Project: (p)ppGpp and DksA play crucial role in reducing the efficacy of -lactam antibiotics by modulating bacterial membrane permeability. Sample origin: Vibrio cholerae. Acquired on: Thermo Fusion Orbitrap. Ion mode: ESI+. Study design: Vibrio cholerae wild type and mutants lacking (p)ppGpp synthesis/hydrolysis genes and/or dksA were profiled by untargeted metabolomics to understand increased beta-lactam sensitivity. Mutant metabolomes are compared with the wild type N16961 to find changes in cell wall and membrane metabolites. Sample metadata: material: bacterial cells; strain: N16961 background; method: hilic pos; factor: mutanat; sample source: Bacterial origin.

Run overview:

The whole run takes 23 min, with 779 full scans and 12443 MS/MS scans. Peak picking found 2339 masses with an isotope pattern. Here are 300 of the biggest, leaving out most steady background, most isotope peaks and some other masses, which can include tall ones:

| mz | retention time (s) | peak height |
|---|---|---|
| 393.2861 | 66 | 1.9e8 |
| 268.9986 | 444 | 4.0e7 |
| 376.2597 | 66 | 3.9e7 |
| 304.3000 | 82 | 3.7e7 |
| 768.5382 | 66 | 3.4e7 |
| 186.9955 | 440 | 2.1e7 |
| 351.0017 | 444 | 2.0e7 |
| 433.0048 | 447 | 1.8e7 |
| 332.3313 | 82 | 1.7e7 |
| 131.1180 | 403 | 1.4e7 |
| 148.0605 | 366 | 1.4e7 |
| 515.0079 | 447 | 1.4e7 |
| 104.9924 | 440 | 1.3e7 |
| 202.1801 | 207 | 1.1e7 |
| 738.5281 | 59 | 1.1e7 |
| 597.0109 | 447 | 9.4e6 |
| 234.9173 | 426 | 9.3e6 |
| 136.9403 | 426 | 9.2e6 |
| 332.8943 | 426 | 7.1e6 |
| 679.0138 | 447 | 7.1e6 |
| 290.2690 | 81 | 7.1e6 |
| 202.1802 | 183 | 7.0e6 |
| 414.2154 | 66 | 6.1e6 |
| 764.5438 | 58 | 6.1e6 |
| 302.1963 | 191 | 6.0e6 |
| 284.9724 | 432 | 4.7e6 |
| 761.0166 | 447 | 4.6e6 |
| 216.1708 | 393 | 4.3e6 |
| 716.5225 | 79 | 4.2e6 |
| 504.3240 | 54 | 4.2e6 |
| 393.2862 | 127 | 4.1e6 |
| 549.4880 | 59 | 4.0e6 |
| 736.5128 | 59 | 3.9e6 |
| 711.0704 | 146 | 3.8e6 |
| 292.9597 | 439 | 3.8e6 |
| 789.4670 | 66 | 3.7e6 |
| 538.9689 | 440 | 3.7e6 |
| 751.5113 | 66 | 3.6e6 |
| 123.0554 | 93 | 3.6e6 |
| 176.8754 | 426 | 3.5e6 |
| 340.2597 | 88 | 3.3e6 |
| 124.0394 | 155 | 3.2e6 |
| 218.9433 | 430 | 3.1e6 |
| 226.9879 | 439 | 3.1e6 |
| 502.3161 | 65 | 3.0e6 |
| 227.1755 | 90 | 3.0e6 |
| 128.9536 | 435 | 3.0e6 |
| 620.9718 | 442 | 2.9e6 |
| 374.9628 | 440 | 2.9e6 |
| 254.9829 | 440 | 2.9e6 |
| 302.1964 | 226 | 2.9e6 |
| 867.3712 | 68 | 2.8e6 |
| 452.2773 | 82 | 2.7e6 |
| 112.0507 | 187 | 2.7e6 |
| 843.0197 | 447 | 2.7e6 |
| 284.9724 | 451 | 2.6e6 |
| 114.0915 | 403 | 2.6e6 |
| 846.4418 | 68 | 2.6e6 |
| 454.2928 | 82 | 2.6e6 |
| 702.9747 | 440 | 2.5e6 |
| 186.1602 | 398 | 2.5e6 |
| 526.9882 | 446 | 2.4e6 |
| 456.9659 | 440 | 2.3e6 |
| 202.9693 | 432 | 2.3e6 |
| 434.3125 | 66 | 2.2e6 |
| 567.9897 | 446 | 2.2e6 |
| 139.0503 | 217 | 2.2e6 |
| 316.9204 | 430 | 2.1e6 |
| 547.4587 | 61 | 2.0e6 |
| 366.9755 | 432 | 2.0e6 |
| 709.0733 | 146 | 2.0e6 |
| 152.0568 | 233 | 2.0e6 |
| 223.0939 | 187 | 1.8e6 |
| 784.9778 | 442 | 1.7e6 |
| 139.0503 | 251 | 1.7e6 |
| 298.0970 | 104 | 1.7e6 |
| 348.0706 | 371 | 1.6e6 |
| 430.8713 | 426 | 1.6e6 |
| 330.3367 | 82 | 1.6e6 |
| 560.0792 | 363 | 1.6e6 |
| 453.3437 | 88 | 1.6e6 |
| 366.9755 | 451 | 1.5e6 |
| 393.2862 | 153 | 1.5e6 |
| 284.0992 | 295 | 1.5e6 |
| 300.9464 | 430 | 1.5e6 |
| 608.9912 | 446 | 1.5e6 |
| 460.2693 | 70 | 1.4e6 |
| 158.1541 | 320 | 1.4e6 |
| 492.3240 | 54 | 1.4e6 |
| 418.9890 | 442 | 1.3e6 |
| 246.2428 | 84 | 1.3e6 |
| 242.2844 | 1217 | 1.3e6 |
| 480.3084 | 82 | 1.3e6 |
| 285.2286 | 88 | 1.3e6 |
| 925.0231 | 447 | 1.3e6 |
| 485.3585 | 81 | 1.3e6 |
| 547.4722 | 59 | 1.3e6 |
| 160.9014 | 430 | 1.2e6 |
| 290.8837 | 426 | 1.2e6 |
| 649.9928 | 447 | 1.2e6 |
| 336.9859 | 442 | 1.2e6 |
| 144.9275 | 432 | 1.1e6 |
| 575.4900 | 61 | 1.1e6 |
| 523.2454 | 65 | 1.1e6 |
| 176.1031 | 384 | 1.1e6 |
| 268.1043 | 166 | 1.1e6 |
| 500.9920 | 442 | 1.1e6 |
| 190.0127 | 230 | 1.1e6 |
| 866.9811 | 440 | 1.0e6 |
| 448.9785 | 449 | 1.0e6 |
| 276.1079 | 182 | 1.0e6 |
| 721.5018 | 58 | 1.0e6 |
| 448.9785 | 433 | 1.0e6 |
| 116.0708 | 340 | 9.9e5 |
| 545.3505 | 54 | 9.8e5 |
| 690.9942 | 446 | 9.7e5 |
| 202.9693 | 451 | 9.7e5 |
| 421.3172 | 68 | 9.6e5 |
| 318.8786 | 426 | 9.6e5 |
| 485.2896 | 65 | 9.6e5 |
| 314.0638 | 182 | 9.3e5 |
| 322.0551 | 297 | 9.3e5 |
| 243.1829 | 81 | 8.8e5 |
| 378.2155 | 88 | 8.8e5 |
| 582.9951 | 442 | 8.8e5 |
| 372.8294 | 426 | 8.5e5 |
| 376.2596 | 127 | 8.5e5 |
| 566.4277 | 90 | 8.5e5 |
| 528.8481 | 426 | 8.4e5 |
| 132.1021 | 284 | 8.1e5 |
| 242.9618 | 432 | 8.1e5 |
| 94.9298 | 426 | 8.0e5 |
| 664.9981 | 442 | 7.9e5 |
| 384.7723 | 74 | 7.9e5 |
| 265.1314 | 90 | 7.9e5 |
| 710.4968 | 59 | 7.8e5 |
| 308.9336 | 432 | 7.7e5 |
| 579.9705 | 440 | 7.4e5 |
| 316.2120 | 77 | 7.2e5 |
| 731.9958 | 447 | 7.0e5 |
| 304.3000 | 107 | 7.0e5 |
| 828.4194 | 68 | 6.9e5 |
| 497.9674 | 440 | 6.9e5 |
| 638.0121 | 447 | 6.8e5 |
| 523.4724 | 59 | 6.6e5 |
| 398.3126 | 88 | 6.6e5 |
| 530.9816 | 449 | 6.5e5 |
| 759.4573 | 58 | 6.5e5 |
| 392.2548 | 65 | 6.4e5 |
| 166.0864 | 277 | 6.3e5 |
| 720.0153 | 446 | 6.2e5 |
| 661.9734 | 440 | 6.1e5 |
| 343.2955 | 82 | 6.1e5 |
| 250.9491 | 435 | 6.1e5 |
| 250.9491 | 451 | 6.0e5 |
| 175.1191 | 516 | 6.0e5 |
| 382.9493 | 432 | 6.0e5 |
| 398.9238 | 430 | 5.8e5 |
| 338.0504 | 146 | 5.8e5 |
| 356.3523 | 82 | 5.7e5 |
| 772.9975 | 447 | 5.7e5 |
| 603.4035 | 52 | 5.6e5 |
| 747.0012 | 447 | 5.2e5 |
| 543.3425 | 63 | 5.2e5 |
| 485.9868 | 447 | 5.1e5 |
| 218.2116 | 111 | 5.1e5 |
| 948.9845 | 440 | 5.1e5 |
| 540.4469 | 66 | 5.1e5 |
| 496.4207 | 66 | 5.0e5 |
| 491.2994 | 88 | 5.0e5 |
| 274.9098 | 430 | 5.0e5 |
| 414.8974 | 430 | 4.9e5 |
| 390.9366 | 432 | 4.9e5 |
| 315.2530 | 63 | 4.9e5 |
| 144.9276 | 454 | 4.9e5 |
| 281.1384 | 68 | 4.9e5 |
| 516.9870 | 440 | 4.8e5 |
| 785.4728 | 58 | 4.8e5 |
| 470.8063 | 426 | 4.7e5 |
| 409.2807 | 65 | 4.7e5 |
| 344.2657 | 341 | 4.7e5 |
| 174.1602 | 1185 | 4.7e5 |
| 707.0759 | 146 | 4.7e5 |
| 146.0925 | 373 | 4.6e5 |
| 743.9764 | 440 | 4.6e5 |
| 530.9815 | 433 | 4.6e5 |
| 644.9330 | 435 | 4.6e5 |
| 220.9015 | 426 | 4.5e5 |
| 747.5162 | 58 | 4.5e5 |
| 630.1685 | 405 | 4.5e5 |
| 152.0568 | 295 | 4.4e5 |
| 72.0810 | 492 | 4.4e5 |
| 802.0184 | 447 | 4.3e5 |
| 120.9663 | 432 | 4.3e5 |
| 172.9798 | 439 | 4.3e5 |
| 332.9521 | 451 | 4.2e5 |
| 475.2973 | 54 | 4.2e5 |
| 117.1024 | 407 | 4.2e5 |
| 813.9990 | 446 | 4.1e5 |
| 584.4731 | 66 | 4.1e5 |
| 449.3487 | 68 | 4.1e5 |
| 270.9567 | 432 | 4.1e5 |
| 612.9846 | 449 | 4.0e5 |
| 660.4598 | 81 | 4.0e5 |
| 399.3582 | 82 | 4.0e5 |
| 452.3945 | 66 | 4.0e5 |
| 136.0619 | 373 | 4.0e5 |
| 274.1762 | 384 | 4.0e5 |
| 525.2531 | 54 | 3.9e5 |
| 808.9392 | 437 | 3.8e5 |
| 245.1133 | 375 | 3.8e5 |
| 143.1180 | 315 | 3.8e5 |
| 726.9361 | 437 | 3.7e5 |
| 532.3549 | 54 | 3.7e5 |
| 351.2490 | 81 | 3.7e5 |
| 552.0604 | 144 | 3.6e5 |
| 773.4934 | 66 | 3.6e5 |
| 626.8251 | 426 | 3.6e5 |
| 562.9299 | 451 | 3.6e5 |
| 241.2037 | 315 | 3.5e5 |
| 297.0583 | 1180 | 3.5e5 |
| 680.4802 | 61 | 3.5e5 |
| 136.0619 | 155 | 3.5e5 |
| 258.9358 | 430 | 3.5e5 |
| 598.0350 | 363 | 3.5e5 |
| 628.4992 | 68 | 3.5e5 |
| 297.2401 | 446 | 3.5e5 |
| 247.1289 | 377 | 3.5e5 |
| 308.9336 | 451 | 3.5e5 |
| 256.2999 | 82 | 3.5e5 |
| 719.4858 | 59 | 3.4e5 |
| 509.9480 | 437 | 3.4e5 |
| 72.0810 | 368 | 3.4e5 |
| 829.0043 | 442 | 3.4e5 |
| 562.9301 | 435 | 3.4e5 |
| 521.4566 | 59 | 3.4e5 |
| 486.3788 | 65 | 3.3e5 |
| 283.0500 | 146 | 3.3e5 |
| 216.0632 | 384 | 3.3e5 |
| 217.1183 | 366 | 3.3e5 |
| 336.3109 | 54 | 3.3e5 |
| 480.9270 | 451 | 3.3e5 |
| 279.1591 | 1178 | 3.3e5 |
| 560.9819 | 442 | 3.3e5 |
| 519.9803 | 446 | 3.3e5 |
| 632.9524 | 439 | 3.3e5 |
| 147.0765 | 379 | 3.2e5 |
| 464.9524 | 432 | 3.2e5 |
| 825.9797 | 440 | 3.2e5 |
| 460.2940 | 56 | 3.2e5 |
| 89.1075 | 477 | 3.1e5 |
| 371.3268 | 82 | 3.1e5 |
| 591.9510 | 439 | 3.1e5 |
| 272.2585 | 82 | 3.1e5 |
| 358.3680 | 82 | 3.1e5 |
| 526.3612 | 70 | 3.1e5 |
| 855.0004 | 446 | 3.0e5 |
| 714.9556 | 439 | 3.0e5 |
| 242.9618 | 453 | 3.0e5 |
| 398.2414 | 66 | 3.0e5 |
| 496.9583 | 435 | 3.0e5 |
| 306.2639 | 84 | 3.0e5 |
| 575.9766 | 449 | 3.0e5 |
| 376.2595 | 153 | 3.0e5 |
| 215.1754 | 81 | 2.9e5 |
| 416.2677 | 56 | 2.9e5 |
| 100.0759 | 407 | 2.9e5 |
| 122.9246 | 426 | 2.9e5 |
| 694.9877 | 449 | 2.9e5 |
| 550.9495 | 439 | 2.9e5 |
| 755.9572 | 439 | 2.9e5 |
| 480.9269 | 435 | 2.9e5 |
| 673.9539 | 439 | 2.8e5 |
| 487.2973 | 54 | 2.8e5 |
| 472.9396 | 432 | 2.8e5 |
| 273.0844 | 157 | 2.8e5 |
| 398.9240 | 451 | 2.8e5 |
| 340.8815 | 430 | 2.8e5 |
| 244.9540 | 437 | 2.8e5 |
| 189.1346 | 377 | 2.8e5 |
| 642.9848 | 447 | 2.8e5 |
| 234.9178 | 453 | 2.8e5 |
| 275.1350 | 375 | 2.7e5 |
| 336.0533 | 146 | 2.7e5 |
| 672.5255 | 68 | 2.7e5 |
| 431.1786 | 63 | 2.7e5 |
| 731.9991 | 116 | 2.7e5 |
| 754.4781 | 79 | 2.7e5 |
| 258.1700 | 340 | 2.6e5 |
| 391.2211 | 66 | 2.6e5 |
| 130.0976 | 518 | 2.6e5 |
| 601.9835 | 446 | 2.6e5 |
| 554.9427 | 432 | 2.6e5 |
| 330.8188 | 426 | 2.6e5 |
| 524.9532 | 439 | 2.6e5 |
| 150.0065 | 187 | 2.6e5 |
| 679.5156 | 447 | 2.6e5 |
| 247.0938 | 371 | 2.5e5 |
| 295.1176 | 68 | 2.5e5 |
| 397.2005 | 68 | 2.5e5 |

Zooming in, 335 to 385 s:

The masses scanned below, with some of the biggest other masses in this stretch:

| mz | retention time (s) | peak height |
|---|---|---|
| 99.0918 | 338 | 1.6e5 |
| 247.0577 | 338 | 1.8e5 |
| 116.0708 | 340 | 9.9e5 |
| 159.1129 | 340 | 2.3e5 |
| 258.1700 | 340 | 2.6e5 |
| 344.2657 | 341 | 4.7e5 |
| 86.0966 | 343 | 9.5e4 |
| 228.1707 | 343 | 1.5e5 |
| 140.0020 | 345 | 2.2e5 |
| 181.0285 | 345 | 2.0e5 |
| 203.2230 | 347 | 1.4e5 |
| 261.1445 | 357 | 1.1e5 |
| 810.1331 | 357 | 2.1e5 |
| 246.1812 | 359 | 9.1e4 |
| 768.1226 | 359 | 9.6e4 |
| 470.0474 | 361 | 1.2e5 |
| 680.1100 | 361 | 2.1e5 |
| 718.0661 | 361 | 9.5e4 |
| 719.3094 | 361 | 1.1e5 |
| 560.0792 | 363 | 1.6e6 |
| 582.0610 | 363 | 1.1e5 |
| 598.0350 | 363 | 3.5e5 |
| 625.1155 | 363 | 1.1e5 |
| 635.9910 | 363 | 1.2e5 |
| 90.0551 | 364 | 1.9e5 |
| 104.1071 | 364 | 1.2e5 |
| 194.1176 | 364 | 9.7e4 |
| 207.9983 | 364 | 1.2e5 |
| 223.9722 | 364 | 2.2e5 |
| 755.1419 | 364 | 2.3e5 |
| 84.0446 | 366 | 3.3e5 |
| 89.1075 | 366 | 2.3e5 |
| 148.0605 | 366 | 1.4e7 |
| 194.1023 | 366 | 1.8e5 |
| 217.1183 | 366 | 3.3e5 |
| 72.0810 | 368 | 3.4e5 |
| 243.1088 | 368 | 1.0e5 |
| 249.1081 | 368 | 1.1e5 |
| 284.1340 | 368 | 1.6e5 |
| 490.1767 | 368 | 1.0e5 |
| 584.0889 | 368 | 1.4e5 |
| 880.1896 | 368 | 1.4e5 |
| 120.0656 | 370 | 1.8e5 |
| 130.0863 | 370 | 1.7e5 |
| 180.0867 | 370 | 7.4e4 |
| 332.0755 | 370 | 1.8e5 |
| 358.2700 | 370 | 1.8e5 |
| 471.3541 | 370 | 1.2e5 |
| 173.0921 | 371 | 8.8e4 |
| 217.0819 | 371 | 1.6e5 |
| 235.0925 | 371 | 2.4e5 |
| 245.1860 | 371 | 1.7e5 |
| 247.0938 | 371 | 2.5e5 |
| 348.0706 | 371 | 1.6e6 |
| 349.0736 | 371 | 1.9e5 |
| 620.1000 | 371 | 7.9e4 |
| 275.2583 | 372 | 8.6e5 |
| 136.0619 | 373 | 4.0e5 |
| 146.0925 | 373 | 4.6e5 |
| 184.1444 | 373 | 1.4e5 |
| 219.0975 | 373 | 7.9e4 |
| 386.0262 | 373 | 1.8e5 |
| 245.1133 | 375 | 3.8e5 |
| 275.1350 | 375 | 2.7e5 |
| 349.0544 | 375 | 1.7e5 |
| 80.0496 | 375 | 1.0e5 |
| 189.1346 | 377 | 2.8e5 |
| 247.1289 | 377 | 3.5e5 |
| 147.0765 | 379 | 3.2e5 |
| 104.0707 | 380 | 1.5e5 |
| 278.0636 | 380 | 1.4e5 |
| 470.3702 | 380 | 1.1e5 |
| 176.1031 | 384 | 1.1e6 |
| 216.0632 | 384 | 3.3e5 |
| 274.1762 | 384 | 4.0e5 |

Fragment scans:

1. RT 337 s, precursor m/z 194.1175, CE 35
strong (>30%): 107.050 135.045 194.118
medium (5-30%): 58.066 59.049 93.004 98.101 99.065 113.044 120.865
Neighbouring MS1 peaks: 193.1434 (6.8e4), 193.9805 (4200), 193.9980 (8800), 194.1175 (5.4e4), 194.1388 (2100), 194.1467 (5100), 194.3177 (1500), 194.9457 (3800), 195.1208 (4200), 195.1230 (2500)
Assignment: Ion C11H16NO2+, likely [M]+ of C11H16NO2; structure open.
Peak formulas, by exact mass: m/z 194.118 C11H16NO2+ precursor | m/z 135.045 C8H7O2+ | m/z 107.050 C7H7O+ | m/z 59.049 C3H7O+ | m/z 58.066 C3H8N+
Structure candidates for C11H16NO2 [M]+, most likely first: (4-carboxyphenyl)methyl-trimethylazanium, C[N+](C)(C)Cc1ccc(C(=O)O)cc1 (55%) | (3-carboxyphenyl)methyl-trimethylazanium, C[N+](C)(C)Cc1cccc(C(=O)O)c1 (6%) | none of these (39%)

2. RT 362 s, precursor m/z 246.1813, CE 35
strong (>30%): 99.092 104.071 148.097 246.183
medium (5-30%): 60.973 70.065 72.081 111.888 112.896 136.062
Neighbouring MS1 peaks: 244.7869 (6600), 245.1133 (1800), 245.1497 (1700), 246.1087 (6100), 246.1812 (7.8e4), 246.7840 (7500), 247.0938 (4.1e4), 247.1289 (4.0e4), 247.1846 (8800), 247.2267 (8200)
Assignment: Formula candidates: C11H24N3O3+ 0.84. If right, neutral C11H23N3O3, [M+H]+. If C11H24N3O3+: peaks explained: 148.097 C6H14NO3+, 104.071 C4H10NO2+, 99.092 C5H11N2+, 72.081 C4H10N+, 70.065 C4H8N+.

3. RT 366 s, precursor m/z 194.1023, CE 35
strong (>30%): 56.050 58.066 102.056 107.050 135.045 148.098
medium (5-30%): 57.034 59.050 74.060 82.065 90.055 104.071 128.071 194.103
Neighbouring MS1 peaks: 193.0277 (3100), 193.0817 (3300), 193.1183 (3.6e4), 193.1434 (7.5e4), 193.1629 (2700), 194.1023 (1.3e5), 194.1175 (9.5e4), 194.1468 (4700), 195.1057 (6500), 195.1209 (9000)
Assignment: The ion is C7H16NO5+. Class: Carboxylic acids and derivatives.
Peak formulas, by exact mass: m/z 194.103 C7H16NO5+ precursor | m/z 148.098 C6H14NO3+ | m/z 128.071 C6H10NO2+ | m/z 104.071 C4H10NO2+ | m/z 102.056 C4H8NO2+ | m/z 90.055 C3H8NO2+ | m/z 82.065 C5H8N+ | m/z 74.060 C3H8NO+ | m/z 59.050 C3H7O+ | m/z 58.066 C3H8N+ | m/z 57.034 C3H5O+ | m/z 56.050 C3H6N+

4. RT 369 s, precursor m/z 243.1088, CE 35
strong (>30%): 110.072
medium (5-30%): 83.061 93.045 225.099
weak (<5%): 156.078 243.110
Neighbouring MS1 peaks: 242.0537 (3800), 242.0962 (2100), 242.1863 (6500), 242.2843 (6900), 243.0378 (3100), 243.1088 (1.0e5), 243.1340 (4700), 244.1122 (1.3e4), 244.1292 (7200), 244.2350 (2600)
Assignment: The ion is C9H15N4O4+. Class: Carboxylic acids and derivatives.
Peak formulas, by exact mass: m/z 243.110 C9H15N4O4+ precursor | m/z 225.099 C9H13N4O3+ | m/z 156.078 C6H10N3O2+ | m/z 110.072 C5H8N3+ | m/z 93.045 C5H5N2+ | m/z 83.061 C4H7N2+

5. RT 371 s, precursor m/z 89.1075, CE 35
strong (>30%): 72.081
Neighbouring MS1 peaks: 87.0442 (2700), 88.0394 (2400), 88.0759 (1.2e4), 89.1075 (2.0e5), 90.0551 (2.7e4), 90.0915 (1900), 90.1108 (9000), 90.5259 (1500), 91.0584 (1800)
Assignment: [M+H]+ of C4H12N2, probably Putrescine, NCCCCN. Class: Organonitrogen compounds. A better scan would help confirm this.
Peak formulas, by exact mass: m/z 72.081 C4H10N+
Structure candidates for C4H12N2 [M+H]+, most likely first: Putrescine, NCCCCN (89%) | none of these (11%)

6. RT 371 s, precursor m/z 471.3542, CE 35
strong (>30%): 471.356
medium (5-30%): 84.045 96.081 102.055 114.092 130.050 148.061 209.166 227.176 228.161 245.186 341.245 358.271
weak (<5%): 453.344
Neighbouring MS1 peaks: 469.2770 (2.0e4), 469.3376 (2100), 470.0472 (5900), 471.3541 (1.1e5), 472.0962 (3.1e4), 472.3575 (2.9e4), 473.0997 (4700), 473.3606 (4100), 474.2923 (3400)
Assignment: Tentatively NCCCCCC(=O)NCCCCCC(=O)NCCCCCC(=O)NCCCCCC(=O)O (C24H46N4O5, [M+H]+). A better scan would help confirm this.
Peak formulas, by exact mass: m/z 471.356 C24H47N4O5+ precursor | m/z 453.344 C24H45N4O4+ | m/z 358.271 C18H36N3O4+ | m/z 341.245 C18H33N2O4+ | m/z 245.186 C12H25N2O3+ | m/z 228.161 C12H22NO3+ | m/z 227.176 C12H23N2O2+ | m/z 209.166 C12H21N2O+ | m/z 148.061 C5H10NO4+ | m/z 130.050 C5H8NO3+ | m/z 114.092 C6H12NO+ | m/z 102.055 C4H8NO2+ | m/z 96.081 C6H10N+ | m/z 84.045 C4H6NO+
Structure candidates for C24H46N4O5 [M+H]+, most likely first: NCCCCCC(=O)NCCCCCC(=O)NCCCCCC(=O)NCCCCCC(=O)O (70%) | none of these (30%)

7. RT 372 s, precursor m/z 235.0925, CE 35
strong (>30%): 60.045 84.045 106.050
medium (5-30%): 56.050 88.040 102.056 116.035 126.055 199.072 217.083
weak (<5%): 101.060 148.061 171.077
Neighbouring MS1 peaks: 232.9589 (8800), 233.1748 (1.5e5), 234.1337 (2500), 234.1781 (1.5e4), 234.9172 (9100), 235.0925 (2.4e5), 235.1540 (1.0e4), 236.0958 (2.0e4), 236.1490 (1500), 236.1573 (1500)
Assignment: [M+H]+ of C8H14N2O6; a weak lead is H-glu-ser-oh, NC(CCC(=O)O)C(=O)NC(CO)C(=O)O or something close to it. Class: Carboxylic acids and derivatives.
Peak formulas, by exact mass: m/z 217.083 C8H13N2O5+ | m/z 199.072 C8H11N2O4+ | m/z 171.077 C7H11N2O3+ | m/z 148.061 C5H10NO4+ | m/z 126.055 C6H8NO2+ | m/z 116.035 C4H6NO3+ | m/z 106.050 C3H8NO3+ | m/z 102.056 C4H8NO2+ | m/z 101.060 C5H9O2+ | m/z 88.040 C3H6NO2+ | m/z 84.045 C4H6NO+ | m/z 60.045 C2H6NO+ | m/z 56.050 C3H6N+

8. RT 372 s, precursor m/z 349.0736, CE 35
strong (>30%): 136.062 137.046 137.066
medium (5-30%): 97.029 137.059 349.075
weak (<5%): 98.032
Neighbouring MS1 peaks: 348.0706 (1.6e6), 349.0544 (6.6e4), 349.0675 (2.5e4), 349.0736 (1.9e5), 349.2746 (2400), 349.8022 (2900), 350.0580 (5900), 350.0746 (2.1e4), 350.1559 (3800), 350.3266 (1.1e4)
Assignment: [M+H]+ of C10H14N5O7P; a weak lead is adenosine 5'-monophosphate, Nc1ncnc2c1ncn2C1OC(COP(=O)(O)O)C(O)C1O or something close to it. What was isolated is the M+1 isotope of that ion.

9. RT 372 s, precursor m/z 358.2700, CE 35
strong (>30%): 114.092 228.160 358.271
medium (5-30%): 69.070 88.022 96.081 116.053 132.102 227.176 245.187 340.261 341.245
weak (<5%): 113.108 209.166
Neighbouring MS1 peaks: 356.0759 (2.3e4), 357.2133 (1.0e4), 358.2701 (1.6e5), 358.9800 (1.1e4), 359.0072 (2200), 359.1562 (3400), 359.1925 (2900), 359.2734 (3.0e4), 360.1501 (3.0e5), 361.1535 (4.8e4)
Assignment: Elutes with scan 6, which has this ion among its fragments, so it may be a piece broken off in the ion source. From this scan alone: The ion is C18H36N3O4+.
Peak formulas, by exact mass: m/z 358.271 C18H36N3O4+ precursor | m/z 341.245 C18H33N2O4+ | m/z 340.261 C18H34N3O3+ | m/z 245.187 C12H25N2O3+ | m/z 228.160 C12H22NO3+ | m/z 227.176 C12H23N2O2+ | m/z 209.166 C12H21N2O+ | m/z 132.102 C6H14NO2+ | m/z 114.092 C6H12NO+ | m/z 113.108 C6H13N2+ | m/z 96.081 C6H10N+ | m/z 69.070 C5H9+

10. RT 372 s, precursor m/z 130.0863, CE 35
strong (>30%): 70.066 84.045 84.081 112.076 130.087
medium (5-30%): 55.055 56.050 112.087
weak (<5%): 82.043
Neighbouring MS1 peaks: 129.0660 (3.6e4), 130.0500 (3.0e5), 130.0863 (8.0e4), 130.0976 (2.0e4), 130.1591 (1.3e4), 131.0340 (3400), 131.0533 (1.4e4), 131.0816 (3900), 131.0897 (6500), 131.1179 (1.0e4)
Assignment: Ion C6H12NO2+, likely [M+H]+ of C6H11NO2; structure open. The spectrum may be mixed.
Peak formulas, by exact mass: m/z 130.087 C6H12NO2+ precursor | m/z 112.076 C6H10NO+ | m/z 84.081 C5H10N+ | m/z 84.045 C4H6NO+ | m/z 70.066 C4H8N+ | m/z 56.050 C3H6N+ | m/z 55.055 C4H7+
Structure candidates for C6H11NO2 [M+H]+, most likely first: 3-iminohexanoic acid, CCCC(=N)CC(=O)O (6%) | 5-iminohexanoic acid, CC(=N)CCCC(=O)O (4%) | O=C(O)CC1CCCN1 (4%) | none of these (86%)

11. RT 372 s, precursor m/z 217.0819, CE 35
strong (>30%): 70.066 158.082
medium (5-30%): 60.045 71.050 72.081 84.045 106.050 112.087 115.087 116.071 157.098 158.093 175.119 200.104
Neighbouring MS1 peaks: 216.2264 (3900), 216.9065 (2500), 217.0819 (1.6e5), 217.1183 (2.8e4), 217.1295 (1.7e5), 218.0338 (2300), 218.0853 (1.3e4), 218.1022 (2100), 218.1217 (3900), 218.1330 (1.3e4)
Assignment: Appears at about the same time as scan 7, which has this ion among its fragments, so it may be a piece formed before the scan. Going by this scan only: Ion C8H13N2O5+, likely [M+H]+ of C8H12N2O5; structure open. Class: Carboxylic acids and derivatives. The spectrum may be mixed.
Peak formulas, by exact mass: m/z 158.082 C7H12NO3+ | m/z 116.071 C5H10NO2+ | m/z 115.087 C5H11N2O+ | m/z 106.050 C3H8NO3+ | m/z 84.045 C4H6NO+ | m/z 72.081 C4H10N+ | m/z 71.050 C4H7O+ | m/z 70.066 C4H8N+ | m/z 60.045 C2H6NO+
Structure candidates for C8H12N2O5 [M+H]+, most likely first: O=C1CCC(C(=O)NC(CO)C(=O)O)N1 (34%) | none of these (66%)

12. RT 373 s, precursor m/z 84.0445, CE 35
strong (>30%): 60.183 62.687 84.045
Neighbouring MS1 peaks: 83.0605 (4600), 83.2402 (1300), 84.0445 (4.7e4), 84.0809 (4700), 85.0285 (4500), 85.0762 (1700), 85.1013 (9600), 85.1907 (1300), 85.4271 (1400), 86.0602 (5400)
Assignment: The ion is C4H6NO+. This ion alone may not settle the call.

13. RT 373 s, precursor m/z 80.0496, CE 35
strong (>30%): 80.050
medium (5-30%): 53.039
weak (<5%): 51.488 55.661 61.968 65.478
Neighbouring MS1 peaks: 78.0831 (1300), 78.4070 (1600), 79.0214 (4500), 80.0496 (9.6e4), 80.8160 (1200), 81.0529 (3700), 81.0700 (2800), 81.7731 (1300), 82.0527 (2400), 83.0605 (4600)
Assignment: The ion is C5H6N+. A better scan would help confirm this.
Peak formulas, by exact mass: m/z 80.050 C5H6N+ precursor | m/z 53.039 C4H5+

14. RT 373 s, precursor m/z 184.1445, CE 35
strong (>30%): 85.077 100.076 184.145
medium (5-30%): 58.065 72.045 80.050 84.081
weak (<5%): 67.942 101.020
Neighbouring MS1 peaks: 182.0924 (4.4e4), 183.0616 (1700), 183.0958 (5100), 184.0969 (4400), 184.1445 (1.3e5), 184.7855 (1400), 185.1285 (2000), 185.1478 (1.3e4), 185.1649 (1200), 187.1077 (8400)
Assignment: The ion is C9H18N3O+.
Peak formulas, by exact mass: m/z 184.145 C9H18N3O+ precursor | m/z 100.076 C5H10NO+ | m/z 85.077 C4H9N2+ | m/z 84.081 C5H10N+ | m/z 80.050 C5H6N+ | m/z 72.045 C3H6NO+ | m/z 58.065 C3H8N+

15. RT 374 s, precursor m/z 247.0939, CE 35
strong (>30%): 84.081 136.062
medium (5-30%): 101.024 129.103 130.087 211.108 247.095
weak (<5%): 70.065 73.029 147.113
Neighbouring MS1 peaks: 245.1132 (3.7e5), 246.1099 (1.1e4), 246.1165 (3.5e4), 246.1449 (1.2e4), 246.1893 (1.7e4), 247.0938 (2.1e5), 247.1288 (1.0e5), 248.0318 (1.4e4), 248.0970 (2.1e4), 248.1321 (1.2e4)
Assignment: The ion is C10H11N6O2+. A better scan would help confirm this.
Peak formulas, by exact mass: m/z 247.095 C10H11N6O2+ precursor | m/z 136.062 C5H6N5+
Structure candidates for C10H10N6O2 [M+H]+, most likely first: Nc1ncnc2c1ncn2C1CCC(=O)NC1=O (in silico) (8%) | O=C1CCC(C(=O)Nc2ncnc3nc[nH]c23)N1 (in silico) (4%) | none of these (88%)

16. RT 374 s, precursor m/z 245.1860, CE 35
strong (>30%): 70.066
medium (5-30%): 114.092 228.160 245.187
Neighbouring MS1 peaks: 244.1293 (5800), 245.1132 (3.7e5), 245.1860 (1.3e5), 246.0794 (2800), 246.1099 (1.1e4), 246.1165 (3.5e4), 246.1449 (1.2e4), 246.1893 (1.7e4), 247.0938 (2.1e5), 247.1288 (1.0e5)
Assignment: Elutes with scan 6, whose fragments include this mass, so it may be a piece broken off in the ion source. Going by this scan only: Ion C12H25N2O3+, likely [M+H]+ of C12H24N2O3; structure open.
Peak formulas, by exact mass: m/z 245.187 C12H25N2O3+ precursor | m/z 228.160 C12H22NO3+ | m/z 114.092 C6H12NO+ | m/z 70.066 C4H8N+

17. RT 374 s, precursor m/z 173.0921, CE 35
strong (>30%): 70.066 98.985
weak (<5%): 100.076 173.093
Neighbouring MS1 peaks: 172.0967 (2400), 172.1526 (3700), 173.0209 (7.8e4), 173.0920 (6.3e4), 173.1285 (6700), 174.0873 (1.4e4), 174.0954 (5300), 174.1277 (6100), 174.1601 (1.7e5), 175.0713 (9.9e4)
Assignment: Tentative composition C7H13N2O3+. Much of the strong signal is not assigned to this ion. The spectrum may be mixed.

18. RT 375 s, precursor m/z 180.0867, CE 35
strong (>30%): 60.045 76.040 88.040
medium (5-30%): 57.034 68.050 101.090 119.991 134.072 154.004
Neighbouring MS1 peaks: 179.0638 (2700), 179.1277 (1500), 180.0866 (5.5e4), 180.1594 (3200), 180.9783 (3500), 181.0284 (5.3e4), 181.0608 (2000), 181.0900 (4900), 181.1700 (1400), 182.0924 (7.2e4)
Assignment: [M+H]+ of C6H13NO5, probably Tricine, O=C(O)CNC(CO)(CO)CO. Class: Carboxylic acids and derivatives.
Peak formulas, by exact mass: m/z 88.040 C3H6NO2+ | m/z 76.040 C2H6NO2+ | m/z 68.050 C4H6N+ | m/z 60.045 C2H6NO+ | m/z 57.034 C3H5O+
Structure candidates for C6H13NO5 [M+H]+, most likely first: Tricine, O=C(O)CNC(CO)(CO)CO (72%) | 2-amino-3-(2,3-dihydroxypropoxy)propanoic acid, NC(COCC(O)CO)C(=O)O (5%) | none of these (23%)

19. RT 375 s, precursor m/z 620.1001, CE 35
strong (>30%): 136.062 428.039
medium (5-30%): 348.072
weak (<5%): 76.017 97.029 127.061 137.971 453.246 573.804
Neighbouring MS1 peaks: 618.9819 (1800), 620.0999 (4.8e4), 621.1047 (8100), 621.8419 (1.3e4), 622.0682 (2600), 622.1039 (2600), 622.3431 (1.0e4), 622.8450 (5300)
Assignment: [M+H]+ of C17H27N5O16P2; probably ADP-glycero-manno-heptose, Nc1ncnc2c1ncn2C1OC(COP(=O)(O)OP(=O)(O)OC2OC(C(O)CO)C(O)C(O)C2O)C(O)C1O or a near isomer. Class: Purine nucleotides.
Peak formulas, by exact mass: m/z 136.062 C5H6N5+

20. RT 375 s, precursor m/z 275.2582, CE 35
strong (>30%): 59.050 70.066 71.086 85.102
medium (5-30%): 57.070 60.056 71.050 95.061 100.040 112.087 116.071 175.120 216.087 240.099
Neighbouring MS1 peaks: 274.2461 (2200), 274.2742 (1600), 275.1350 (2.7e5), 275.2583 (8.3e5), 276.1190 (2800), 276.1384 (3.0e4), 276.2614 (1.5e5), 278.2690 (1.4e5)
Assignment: No confident match or formula.

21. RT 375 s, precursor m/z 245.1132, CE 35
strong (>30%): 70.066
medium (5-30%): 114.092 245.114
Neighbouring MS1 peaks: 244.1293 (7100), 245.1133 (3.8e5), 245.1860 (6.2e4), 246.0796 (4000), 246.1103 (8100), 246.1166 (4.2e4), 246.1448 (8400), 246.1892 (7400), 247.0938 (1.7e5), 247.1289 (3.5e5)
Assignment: [M+H]+ of C10H16N2O5; a weak lead is Prolylglutamic acid, O=C(O)CCC(NC(=O)C1CCCN1)C(=O)O or something close to it. Class: Carboxylic acids and derivatives. A better scan would help confirm this.
Peak formulas, by exact mass: m/z 245.114 C10H17N2O5+ precursor | m/z 114.092 C6H12NO+ | m/z 70.066 C4H8N+

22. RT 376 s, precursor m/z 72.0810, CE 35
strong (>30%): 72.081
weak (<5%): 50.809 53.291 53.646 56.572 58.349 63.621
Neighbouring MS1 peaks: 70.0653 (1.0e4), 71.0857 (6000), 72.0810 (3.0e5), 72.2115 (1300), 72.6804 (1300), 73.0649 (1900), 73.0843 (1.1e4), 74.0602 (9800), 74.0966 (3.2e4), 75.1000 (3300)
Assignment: Appears at about the same time as scan 5, and together they fit one molecule, C4H12N2, as [M+H]+ there and [M+H-NH3]+ here. So this ion is probably C4H10N+.

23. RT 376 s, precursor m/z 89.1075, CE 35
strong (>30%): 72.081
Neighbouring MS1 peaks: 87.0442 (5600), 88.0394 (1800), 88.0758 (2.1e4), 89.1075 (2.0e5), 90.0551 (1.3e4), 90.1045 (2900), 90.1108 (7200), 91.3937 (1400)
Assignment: Ion C4H13N2+, likely [M+H]+ of C4H12N2; structure open. Class: Organonitrogen compounds. A better scan would help confirm this.
Peak formulas, by exact mass: m/z 72.081 C4H10N+

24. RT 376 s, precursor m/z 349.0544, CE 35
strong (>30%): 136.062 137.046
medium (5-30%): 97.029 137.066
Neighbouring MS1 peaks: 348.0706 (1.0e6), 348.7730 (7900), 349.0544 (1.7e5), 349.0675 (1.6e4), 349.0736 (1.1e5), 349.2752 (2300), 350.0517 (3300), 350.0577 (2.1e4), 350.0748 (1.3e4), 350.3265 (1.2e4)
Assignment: Tentatively Inosine-5'-monophosphate, O=c1nc[nH]c2c1ncn2C1OC(COP(=O)(O)O)C(O)C1O (C10H13N4O8P, [M+H]+). Class: Purine nucleotides.
Peak formulas, by exact mass: m/z 137.046 C5H5N4O+ | m/z 97.029 C5H5O2+
Structure candidates for C10H13N4O8P [M+H]+, most likely first: Inosine-5'-monophosphate, O=c1nc[nH]c2c1ncn2C1OC(COP(=O)(O)O)C(O)C1O (67%) | none of these (33%)

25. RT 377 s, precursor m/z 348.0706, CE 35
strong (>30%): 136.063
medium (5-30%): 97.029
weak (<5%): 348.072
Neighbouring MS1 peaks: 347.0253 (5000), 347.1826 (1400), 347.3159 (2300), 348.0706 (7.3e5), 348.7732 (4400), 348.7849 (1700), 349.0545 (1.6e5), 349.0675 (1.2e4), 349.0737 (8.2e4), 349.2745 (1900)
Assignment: [M+H]+ of C10H14N5O7P, probably adenosine 5'-monophosphate, Nc1ncnc2c1ncn2C1OC(COP(=O)(O)O)C(O)C1O. Class: Purine nucleotides.
Peak formulas, by exact mass: m/z 348.072 C10H15N5O7P+ precursor | m/z 136.063 C5H6N5+ protonated adenine | m/z 97.029 C5H5O2+
Structure candidates for C10H14N5O7P [M+H]+, most likely first: adenosine 5'-monophosphate, Nc1ncnc2c1ncn2C1OC(COP(=O)(O)O)C(O)C1O (81%) | 3'-AMP, Nc1ncnc2c1ncn2C1OC(CO)C(OP(=O)(O)O)C1O (3%) | none of these (16%)

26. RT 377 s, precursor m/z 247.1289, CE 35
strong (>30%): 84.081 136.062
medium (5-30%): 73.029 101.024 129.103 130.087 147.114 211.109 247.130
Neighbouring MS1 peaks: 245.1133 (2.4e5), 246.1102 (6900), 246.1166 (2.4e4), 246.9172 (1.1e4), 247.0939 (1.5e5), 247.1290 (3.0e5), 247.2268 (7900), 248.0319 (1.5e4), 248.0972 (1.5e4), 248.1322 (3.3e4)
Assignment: Tentatively 6-amino-2-(3-carboxypropanoylamino)hexanoic acid, NCCCCC(NC(=O)CCC(=O)O)C(=O)O (C10H18N2O5, [M+H]+).
Peak formulas, by exact mass: m/z 247.130 C10H19N2O5+ precursor | m/z 211.109 C10H15N2O3+ | m/z 147.114 C6H15N2O2+ | m/z 130.087 C6H12NO2+ | m/z 129.103 C6H13N2O+ | m/z 101.024 C4H5O3+ | m/z 84.081 C5H10N+ | m/z 73.029 C3H5O2+
Structure candidates for C10H18N2O5 [M+H]+, most likely first: 6-amino-2-(3-carboxypropanoylamino)hexanoic acid, NCCCCC(NC(=O)CCC(=O)O)C(=O)O (68%) | none of these (32%)

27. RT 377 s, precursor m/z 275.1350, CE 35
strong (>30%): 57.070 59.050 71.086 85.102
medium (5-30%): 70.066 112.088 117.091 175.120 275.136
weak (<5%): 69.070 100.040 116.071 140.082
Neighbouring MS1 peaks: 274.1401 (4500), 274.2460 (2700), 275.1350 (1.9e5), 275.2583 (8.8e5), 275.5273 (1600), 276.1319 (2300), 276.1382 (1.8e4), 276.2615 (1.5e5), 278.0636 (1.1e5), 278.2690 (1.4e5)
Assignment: Ion C10H19N4O5+, likely [M+H]+ of C10H18N4O5; structure open. Class: Carboxylic acids and derivatives. A better scan would help confirm this. The spectrum may be mixed.
Peak formulas, by exact mass: m/z 275.136 C10H19N4O5+ precursor | m/z 175.120 C6H15N4O2+ | m/z 117.091 C6H13O2+ | m/z 116.071 C5H10NO2+ | m/z 112.088 C5H10N3+ | m/z 85.102 C6H13+ | m/z 71.086 C5H11+ | m/z 70.066 C4H8N+ | m/z 59.050 C3H7O+ | m/z 57.070 C4H9+

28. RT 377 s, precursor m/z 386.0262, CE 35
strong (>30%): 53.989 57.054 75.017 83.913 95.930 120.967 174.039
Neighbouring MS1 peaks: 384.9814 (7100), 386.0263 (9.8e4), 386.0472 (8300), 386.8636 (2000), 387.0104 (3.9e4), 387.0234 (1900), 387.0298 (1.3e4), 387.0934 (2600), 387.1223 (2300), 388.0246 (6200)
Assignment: Appears at about the same time as scan 25, and together they fit one molecule, C10H14N5O7P, as [M+H]+ there and [M+K]+ here. That would make the ion C10H14KN5O7P+.

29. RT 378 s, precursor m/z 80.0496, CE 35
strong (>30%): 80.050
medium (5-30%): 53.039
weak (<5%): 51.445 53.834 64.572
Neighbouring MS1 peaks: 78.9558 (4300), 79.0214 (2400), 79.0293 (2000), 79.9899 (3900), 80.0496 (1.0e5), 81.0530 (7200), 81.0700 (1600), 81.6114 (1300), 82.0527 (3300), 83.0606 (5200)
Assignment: The ion is C5H6N+. A better scan would help confirm this.
Peak formulas, by exact mass: m/z 80.050 C5H6N+ precursor | m/z 53.039 C4H5+

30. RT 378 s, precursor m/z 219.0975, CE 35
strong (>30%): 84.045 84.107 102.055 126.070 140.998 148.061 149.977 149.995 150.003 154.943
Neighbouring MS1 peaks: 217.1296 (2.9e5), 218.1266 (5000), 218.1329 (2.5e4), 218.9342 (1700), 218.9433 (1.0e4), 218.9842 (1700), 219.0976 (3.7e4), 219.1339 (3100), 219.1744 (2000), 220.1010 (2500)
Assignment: Ion C8H15N2O5+, likely [M+H]+ of C8H14N2O5; structure open. Much of the strong signal is not assigned to this ion.

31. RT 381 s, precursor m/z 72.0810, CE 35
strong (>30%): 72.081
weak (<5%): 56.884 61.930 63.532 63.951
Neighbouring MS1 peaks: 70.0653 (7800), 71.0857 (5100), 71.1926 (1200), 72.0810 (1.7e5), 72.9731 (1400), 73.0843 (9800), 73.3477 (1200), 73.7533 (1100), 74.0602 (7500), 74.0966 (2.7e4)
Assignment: Appears at about the same time as scan 5, and together they fit one molecule, C4H12N2, as [M+H]+ there and [M+H-NH3]+ here. The ion is then C4H10N+.

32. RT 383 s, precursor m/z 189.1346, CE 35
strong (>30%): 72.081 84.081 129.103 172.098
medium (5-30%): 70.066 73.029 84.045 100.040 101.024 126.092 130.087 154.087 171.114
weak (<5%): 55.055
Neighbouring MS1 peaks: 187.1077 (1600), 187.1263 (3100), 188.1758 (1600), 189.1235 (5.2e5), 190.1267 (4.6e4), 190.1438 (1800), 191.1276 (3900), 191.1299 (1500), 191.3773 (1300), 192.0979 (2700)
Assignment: The ion is C7H17N4O2+. Class: Carboxylic acids and derivatives.
Peak formulas, by exact mass: m/z 130.087 C6H12NO2+ | m/z 129.103 C6H13N2O+ | m/z 100.040 C4H6NO2+ | m/z 84.081 C5H10N+ | m/z 84.045 C4H6NO+ | m/z 73.029 C3H5O2+ | m/z 72.081 C4H10N+ | m/z 70.066 C4H8N+ | m/z 55.055 C4H7+

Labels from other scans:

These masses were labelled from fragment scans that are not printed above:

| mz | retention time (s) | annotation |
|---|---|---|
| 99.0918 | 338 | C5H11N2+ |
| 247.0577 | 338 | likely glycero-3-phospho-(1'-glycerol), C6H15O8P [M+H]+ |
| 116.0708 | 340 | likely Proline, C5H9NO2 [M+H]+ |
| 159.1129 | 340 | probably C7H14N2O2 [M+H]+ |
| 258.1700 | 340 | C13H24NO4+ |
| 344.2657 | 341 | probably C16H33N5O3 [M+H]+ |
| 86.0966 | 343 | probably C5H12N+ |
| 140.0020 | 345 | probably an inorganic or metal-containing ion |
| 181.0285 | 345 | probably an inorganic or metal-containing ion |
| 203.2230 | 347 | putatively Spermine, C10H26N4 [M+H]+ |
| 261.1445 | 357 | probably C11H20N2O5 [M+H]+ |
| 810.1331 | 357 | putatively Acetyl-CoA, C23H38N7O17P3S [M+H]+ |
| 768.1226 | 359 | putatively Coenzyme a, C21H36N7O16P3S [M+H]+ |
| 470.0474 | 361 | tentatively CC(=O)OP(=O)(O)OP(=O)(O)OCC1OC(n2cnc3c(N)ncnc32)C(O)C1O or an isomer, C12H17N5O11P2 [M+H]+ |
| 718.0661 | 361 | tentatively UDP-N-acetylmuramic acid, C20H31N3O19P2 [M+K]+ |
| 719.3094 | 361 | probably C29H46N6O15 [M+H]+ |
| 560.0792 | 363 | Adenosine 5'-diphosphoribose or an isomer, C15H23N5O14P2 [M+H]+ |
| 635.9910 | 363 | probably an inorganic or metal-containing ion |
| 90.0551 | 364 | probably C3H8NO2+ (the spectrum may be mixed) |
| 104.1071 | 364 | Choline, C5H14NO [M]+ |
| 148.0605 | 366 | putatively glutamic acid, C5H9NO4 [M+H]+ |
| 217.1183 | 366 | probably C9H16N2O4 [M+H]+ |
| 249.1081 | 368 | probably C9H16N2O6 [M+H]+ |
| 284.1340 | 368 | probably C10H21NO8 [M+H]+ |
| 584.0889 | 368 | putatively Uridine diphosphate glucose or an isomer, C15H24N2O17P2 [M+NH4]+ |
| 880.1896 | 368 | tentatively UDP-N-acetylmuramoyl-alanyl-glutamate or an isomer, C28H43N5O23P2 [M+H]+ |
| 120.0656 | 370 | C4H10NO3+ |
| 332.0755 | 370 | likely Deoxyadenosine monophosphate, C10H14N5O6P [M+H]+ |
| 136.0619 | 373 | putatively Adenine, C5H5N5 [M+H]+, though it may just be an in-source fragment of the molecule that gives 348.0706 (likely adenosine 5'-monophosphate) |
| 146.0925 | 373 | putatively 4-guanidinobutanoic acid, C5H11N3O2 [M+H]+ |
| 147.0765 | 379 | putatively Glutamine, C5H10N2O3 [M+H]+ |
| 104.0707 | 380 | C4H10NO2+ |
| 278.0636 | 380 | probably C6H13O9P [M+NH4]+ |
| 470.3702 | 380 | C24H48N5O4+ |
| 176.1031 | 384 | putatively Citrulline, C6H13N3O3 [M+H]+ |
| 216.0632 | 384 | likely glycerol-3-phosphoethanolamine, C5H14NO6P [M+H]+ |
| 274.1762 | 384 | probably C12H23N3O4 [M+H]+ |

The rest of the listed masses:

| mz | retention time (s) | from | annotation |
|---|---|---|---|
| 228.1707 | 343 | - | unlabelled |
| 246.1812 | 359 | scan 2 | unlabelled |
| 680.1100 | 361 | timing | probably [M+H]+ of the molecule that gives 718.0661 (tentatively UDP-N-acetylmuramic acid) |
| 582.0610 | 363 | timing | probably [M+Na]+ of the molecule that gives 560.0792 (Adenosine 5'-diphosphoribose or an isomer) |
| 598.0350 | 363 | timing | probably [M+K]+ of the molecule that gives 560.0792 (Adenosine 5'-diphosphoribose or an isomer) |
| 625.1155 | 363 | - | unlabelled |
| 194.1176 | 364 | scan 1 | probably C11H16NO2 [M]+ |
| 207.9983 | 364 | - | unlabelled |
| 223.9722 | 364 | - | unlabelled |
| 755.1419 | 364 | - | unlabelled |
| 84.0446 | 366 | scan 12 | probably C4H6NO+ |
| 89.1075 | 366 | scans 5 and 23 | likely Putrescine, C4H12N2 [M+H]+ |
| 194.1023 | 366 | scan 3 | C7H16NO5+ |
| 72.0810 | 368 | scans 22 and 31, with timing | probably [M+H-NH3]+ of the molecule that gives 89.1075 (likely Putrescine) |
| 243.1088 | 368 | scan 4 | C9H15N4O4+ |
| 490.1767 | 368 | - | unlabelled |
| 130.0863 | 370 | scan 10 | probably C6H11NO2 [M+H]+ (the spectrum may be mixed) |
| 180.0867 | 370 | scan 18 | likely Tricine, C6H13NO5 [M+H]+, usually a lab contaminant |
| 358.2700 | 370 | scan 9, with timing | C18H36N3O4+, probably an in-source fragment of the molecule that gives 471.3541 (C24H46N4O5), usually a lab contaminant |
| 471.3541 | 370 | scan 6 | tentatively NCCCCCC(=O)NCCCCCC(=O)NCCCCCC(=O)NCCCCCC(=O)O, C24H46N4O5 [M+H]+, usually a lab contaminant |
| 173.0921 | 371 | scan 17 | tentatively C7H13N2O3+ (the spectrum may be mixed) |
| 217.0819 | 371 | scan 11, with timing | C8H13N2O5+, probably an in-source fragment of the molecule that gives 235.0925 (tentatively H-glu-ser-oh or an isomer) |
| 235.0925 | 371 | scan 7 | tentatively H-glu-ser-oh or an isomer, C8H14N2O6 [M+H]+ |
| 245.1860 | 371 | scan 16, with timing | C12H25N2O3+, probably an in-source fragment of the molecule that gives 471.3541 (C24H46N4O5), usually a lab contaminant |
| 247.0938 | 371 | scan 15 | probably C10H11N6O2+ |
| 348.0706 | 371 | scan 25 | likely adenosine 5'-monophosphate, C10H14N5O7P [M+H]+ |
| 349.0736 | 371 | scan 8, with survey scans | probably an isotope peak of 348.0706 |
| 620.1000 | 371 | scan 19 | likely ADP-glycero-manno-heptose or an isomer, C17H27N5O16P2 [M+H]+ |
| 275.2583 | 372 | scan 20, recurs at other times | unlabelled (perhaps background, or a peak's tail) |
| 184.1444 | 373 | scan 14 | C9H18N3O+ |
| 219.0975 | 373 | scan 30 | probably C8H14N2O5 [M+H]+ (the spectrum may be mixed) |
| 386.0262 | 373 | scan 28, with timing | probably [M+K]+ of the molecule that gives 348.0706 (likely adenosine 5'-monophosphate) |
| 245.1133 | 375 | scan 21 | tentatively Prolylglutamic acid or an isomer, C10H16N2O5 [M+H]+ |
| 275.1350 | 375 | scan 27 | probably C10H18N4O5 [M+H]+ (the spectrum may be mixed) |
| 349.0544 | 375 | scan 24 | tentatively Inosine-5'-monophosphate, C10H13N4O8P [M+H]+ |
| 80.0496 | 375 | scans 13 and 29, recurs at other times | probably C5H6N+ (perhaps background, or a peak's tail) |
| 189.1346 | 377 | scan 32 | C7H17N4O2+ |
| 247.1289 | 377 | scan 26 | tentatively 6-amino-2-(3-carboxypropanoylamino)hexanoic acid, C10H18N2O5 [M+H]+ |

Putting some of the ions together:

- At 361 s, 2 masses probably come from one molecule, tentatively UDP-N-acetylmuramic acid (C20H31N3O19P2): 718.0661 [M+K]+ and 680.1100 [M+H]+.
- At 363 s, 3 masses probably come from one molecule, Adenosine 5'-diphosphoribose or an isomer (C15H23N5O14P2): 560.0792 [M+H]+, 582.0610 [M+Na]+ and 598.0350 [M+K]+.
- At 366 s, 2 masses probably come from one molecule, likely Putrescine (C4H12N2): 89.1075 [M+H]+ and 72.0810 [M+H-NH3]+.
- At 370 s, 3 masses probably come from one molecule, tentatively NCCCCCC(=O)NCCCCCC(=O)NCCCCCC(=O)NCCCCCC(=O)O (C24H46N4O5), usually a lab contaminant: 471.3541 [M+H]+, 245.1860 fragment and 358.2700 fragment.
- At 371 s, 2 masses probably come from one molecule, likely adenosine 5'-monophosphate (C10H14N5O7P): 348.0706 [M+H]+ and 386.0262 [M+K]+.
- At 371 s, 2 masses probably come from one molecule, tentatively H-glu-ser-oh or an isomer (C8H14N2O6): 235.0925 [M+H]+ and 217.0819 fragment.